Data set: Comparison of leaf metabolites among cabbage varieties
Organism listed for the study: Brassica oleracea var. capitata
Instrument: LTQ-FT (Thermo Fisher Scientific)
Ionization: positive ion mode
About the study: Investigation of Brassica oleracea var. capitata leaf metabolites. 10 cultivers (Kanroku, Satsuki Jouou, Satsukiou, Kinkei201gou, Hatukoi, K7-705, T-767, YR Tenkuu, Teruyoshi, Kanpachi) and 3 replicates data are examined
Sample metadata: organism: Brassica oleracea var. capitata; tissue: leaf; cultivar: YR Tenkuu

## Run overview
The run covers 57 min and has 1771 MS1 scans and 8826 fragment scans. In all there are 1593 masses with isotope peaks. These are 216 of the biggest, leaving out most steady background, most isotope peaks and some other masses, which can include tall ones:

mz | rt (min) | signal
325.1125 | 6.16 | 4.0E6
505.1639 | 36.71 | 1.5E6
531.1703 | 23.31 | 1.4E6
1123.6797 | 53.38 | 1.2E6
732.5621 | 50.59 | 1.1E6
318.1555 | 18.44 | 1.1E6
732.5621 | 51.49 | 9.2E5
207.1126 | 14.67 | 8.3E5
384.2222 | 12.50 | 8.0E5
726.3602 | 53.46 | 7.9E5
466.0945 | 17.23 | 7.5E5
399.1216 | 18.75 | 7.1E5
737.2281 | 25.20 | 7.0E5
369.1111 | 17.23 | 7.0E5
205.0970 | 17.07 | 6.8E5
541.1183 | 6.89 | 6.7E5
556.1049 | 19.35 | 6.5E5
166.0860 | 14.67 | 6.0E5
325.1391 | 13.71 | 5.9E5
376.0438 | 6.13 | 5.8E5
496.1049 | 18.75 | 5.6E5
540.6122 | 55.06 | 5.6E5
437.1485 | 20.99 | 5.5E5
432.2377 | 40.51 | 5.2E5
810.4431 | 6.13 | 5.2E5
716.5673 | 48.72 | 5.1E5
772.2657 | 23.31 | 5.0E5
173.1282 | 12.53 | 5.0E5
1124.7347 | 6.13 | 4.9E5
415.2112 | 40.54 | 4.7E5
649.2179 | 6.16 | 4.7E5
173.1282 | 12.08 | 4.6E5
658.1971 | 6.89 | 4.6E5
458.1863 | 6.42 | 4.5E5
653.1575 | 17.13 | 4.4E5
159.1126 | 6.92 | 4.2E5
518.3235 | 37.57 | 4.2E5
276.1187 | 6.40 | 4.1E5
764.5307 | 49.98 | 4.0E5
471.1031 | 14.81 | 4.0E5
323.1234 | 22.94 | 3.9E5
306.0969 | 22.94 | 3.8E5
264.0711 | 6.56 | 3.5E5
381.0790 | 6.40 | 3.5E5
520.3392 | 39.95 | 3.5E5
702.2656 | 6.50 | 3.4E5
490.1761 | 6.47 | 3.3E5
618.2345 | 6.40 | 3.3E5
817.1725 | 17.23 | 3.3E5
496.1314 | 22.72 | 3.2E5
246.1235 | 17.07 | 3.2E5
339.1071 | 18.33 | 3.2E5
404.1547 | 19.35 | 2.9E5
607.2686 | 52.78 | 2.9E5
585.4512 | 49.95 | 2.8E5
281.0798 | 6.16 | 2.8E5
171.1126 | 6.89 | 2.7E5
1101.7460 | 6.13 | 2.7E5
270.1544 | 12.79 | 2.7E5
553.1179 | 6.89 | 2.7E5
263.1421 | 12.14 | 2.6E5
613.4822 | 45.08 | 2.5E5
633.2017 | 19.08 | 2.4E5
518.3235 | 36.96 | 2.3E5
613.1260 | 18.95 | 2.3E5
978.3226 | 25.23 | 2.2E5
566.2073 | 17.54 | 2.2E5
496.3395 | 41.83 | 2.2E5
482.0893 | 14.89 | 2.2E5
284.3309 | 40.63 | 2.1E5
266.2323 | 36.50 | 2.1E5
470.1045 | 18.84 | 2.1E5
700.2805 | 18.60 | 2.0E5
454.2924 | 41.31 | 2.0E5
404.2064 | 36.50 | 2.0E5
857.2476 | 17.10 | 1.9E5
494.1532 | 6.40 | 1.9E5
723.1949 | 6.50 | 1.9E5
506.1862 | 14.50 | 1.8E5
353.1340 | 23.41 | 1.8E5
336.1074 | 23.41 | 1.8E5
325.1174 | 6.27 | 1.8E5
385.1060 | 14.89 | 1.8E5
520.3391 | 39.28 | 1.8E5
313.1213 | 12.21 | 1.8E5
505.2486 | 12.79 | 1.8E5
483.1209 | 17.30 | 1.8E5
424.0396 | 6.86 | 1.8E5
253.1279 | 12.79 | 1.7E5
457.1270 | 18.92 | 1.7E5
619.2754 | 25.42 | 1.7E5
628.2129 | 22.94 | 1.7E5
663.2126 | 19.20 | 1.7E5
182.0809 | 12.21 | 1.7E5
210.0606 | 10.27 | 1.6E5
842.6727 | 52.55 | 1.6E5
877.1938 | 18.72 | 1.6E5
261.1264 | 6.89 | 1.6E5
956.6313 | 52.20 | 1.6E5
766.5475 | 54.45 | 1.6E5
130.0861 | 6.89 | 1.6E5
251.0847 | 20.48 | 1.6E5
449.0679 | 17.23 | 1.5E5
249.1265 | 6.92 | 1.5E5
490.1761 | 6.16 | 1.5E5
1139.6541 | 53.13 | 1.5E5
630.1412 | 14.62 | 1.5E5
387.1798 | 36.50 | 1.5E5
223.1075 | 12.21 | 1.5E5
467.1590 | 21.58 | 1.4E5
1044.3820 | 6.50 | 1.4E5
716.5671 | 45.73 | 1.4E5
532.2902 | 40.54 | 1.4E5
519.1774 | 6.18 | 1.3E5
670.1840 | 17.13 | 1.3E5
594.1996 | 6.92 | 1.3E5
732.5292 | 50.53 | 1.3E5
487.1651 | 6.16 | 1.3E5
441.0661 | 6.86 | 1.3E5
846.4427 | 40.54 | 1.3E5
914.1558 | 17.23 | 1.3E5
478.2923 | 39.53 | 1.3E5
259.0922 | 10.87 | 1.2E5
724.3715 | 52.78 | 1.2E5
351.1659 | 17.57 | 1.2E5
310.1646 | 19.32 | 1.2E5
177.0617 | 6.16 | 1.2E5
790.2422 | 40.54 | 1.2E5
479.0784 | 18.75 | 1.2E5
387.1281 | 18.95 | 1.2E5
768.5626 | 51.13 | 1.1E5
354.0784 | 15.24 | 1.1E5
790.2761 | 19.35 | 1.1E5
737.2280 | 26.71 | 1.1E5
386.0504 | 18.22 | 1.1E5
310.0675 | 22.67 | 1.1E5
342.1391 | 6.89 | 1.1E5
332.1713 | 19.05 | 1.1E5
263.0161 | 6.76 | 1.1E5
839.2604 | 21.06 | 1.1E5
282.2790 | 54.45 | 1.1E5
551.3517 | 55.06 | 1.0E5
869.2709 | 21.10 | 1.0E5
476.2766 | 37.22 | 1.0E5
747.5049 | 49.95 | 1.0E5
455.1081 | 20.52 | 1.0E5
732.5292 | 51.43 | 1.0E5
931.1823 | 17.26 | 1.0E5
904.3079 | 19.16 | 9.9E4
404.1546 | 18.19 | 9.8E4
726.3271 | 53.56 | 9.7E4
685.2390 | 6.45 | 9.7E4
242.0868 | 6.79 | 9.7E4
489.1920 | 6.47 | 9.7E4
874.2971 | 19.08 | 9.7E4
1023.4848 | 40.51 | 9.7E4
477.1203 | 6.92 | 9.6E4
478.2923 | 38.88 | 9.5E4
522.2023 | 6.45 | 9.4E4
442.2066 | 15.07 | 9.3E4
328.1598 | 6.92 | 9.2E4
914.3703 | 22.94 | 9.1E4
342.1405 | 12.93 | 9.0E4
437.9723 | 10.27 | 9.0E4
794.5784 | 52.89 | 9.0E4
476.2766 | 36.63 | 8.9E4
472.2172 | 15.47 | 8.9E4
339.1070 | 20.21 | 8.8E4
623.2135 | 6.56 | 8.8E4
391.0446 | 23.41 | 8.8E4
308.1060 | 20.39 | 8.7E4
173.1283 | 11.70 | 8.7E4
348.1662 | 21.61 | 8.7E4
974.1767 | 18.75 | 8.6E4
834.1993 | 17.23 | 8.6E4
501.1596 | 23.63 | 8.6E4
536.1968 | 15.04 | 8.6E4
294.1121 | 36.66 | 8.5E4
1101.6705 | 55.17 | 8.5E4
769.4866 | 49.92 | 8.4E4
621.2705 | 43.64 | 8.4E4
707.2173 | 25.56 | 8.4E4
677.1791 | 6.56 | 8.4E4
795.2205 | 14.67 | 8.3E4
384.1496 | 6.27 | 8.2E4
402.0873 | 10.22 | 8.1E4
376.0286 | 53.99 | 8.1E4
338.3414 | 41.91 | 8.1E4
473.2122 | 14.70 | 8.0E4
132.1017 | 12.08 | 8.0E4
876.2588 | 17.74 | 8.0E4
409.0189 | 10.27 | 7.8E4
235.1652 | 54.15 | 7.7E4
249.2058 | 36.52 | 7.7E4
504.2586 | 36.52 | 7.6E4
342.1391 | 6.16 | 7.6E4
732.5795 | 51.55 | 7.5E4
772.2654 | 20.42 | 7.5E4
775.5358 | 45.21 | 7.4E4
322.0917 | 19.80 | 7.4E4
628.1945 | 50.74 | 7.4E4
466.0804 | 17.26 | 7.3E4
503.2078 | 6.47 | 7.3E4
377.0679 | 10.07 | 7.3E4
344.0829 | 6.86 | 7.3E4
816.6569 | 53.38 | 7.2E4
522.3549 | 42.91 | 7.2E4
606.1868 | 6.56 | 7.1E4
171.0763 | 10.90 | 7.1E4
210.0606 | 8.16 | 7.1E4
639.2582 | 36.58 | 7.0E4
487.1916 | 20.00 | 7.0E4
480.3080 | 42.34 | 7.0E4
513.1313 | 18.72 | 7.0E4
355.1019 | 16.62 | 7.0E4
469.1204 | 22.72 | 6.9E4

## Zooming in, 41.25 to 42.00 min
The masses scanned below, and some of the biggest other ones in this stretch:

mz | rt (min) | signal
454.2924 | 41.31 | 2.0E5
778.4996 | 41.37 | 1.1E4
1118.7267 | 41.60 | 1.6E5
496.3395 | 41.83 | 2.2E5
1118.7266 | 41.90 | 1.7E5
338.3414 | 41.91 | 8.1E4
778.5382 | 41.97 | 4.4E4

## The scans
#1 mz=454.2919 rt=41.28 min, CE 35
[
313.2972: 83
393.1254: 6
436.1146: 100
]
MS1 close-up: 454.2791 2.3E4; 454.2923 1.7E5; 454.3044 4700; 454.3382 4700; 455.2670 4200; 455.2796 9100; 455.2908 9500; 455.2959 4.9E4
Ion formula probably C21H45NO7P+. This scan alone may not settle the call. Some main peaks are unassigned, so the spectrum may be mixed.

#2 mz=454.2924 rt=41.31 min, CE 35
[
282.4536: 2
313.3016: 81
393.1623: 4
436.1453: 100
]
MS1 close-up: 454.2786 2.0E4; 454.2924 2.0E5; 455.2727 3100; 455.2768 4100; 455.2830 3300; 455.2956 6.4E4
Ion formula probably C21H45NO7P+. This scan alone may not settle the call. Some main peaks are unassigned, so the spectrum may be mixed.

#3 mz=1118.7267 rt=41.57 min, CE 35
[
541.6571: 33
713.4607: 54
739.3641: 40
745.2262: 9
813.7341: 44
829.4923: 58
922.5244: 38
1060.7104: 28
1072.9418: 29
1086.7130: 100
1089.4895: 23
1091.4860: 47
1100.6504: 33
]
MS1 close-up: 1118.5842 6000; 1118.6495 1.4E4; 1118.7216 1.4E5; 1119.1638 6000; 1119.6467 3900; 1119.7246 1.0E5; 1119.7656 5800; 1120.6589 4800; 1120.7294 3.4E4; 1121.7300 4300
Ion formula probably C60H96N9O11+. Another ion of the same compound would help confirm this.

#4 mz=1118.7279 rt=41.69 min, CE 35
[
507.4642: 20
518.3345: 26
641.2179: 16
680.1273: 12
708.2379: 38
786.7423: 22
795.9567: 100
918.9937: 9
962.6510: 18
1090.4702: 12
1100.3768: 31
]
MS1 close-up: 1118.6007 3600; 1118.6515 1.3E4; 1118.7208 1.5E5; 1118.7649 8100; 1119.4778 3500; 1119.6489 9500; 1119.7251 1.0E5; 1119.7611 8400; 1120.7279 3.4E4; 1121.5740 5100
Ion formula probably C60H96N9O11+. Another ion of the same compound would help confirm this. Some main peaks are unassigned, so the spectrum may be mixed.

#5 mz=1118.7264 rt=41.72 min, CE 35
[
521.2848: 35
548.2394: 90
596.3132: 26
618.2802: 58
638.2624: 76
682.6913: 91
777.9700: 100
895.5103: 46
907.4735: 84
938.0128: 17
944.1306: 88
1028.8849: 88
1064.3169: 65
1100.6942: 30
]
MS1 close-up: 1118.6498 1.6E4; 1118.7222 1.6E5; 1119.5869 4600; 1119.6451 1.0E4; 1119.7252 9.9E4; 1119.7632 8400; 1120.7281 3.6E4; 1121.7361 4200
Ion formula probably C60H96N9O11+. Another ion of the same compound would help confirm this. Some main peaks are unassigned, so the spectrum may be mixed.

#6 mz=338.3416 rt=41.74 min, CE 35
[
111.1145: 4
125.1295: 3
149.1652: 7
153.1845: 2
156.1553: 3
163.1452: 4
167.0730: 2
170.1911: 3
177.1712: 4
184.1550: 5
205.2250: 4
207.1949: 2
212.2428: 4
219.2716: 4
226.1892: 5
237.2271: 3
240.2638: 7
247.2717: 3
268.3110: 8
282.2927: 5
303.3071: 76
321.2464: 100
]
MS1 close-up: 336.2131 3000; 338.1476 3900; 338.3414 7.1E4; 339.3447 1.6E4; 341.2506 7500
Ion formula probably C22H44NO+. This scan alone may not settle the call. Some main peaks are unassigned, so the spectrum may be mixed.

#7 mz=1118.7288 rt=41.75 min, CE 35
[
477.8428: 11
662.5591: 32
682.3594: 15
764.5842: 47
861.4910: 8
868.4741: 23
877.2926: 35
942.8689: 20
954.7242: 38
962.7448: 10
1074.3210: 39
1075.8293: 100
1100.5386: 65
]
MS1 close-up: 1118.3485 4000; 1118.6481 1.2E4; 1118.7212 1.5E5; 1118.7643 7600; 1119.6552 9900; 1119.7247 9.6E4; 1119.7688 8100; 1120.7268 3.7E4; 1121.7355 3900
Ion formula probably C60H96N9O11+. Another ion of the same compound would help confirm this. Some main peaks are unassigned, so the spectrum may be mixed.

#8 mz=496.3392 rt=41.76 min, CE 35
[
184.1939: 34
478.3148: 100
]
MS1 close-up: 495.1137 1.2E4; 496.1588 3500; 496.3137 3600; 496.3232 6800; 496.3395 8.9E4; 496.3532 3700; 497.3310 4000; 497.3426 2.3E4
Ion formula probably C24H51NO7P+. This scan alone may not settle the call. Some main peaks are unassigned, so the spectrum may be mixed.

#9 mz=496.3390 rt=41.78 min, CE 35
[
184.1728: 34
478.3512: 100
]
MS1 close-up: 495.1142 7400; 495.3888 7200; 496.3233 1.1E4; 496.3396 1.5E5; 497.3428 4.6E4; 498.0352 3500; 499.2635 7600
Ion formula probably C24H51NO7P+. This scan alone may not settle the call. Some main peaks are unassigned, so the spectrum may be mixed.

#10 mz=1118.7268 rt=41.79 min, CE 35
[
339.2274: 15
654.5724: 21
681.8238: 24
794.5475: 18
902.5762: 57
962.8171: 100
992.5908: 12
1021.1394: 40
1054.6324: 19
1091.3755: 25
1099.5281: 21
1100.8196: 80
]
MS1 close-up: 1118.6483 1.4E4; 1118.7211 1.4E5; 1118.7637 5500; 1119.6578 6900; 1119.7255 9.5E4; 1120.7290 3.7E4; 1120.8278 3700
Ion formula probably C60H96N9O11+. Another ion of the same compound would help confirm this. Some main peaks are unassigned, so the spectrum may be mixed.

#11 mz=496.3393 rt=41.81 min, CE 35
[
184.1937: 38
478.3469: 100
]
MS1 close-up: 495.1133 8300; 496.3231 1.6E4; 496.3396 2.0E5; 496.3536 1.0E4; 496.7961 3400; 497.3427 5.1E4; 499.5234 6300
Ion formula probably C24H51NO7P+. This scan alone may not settle the call. Some main peaks are unassigned, so the spectrum may be mixed.

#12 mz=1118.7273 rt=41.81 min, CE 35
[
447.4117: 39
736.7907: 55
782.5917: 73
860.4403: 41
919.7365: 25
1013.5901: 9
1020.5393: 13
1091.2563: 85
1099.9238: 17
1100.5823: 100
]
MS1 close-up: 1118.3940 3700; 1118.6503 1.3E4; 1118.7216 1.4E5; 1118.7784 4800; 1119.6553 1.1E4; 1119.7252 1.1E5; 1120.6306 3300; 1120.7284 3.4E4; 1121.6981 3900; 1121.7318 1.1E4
Ion formula probably C60H96N9O11+. Another ion of the same compound would help confirm this. Some main peaks are unassigned, so the spectrum may be mixed.

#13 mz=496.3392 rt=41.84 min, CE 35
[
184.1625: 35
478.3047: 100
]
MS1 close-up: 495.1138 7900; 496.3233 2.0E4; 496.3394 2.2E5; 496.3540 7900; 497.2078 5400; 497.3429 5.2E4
Ion formula probably C24H51NO7P+. This scan alone may not settle the call. Confidence 0.70.

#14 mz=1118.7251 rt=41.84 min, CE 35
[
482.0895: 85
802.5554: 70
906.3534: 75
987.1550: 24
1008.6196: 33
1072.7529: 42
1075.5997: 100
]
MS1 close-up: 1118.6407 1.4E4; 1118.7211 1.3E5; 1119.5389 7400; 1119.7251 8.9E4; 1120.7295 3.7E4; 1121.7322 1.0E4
Ion formula probably C60H96N9O11+. Another ion of the same compound would help confirm this. Some main peaks are unassigned, so the spectrum may be mixed.

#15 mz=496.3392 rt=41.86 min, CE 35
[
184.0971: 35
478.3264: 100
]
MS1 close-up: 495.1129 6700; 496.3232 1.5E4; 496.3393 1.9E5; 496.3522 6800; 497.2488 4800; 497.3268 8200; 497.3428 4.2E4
Ion formula probably C24H51NO7P+. This scan alone may not settle the call. Confidence 0.70.
Assigned peaks: 478.3264: C24H49NO6P+ (loss of H2O); 184.0971: C9H14NO3+

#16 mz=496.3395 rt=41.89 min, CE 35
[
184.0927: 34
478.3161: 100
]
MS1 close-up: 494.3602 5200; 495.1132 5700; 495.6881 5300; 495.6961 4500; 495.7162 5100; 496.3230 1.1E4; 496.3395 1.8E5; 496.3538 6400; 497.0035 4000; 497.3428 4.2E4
Ion formula probably C24H51NO7P+. This scan alone may not settle the call. Some main peaks are unassigned, so the spectrum may be mixed.

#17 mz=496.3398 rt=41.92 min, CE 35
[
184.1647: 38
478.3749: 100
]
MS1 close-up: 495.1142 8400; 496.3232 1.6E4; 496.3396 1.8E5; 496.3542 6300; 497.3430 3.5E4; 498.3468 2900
Ion formula probably C24H51NO7P+. This scan alone may not settle the call. Some main peaks are unassigned, so the spectrum may be mixed.

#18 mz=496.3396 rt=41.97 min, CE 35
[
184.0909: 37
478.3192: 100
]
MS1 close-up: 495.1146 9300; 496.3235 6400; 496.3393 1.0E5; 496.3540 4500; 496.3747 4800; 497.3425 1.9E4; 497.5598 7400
Ion formula probably C24H51NO7P+. This scan alone may not settle the call. Some main peaks are unassigned, so the spectrum may be mixed.

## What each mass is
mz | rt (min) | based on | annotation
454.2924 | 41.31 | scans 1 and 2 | tentatively C21H45NO7P+ (the spectrum may be mixed)
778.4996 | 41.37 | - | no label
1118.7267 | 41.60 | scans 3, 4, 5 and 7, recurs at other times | tentatively C60H96N9O11+ (perhaps background, or a peak's tail)
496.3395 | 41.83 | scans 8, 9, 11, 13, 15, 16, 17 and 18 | tentatively C24H51NO7P+ (the spectrum may be mixed)
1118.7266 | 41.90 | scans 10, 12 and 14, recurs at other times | tentatively C60H96N9O11+ (the spectrum may be mixed) (perhaps background, or a peak's tail)
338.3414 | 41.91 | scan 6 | tentatively C22H44NO+ (the spectrum may be mixed)
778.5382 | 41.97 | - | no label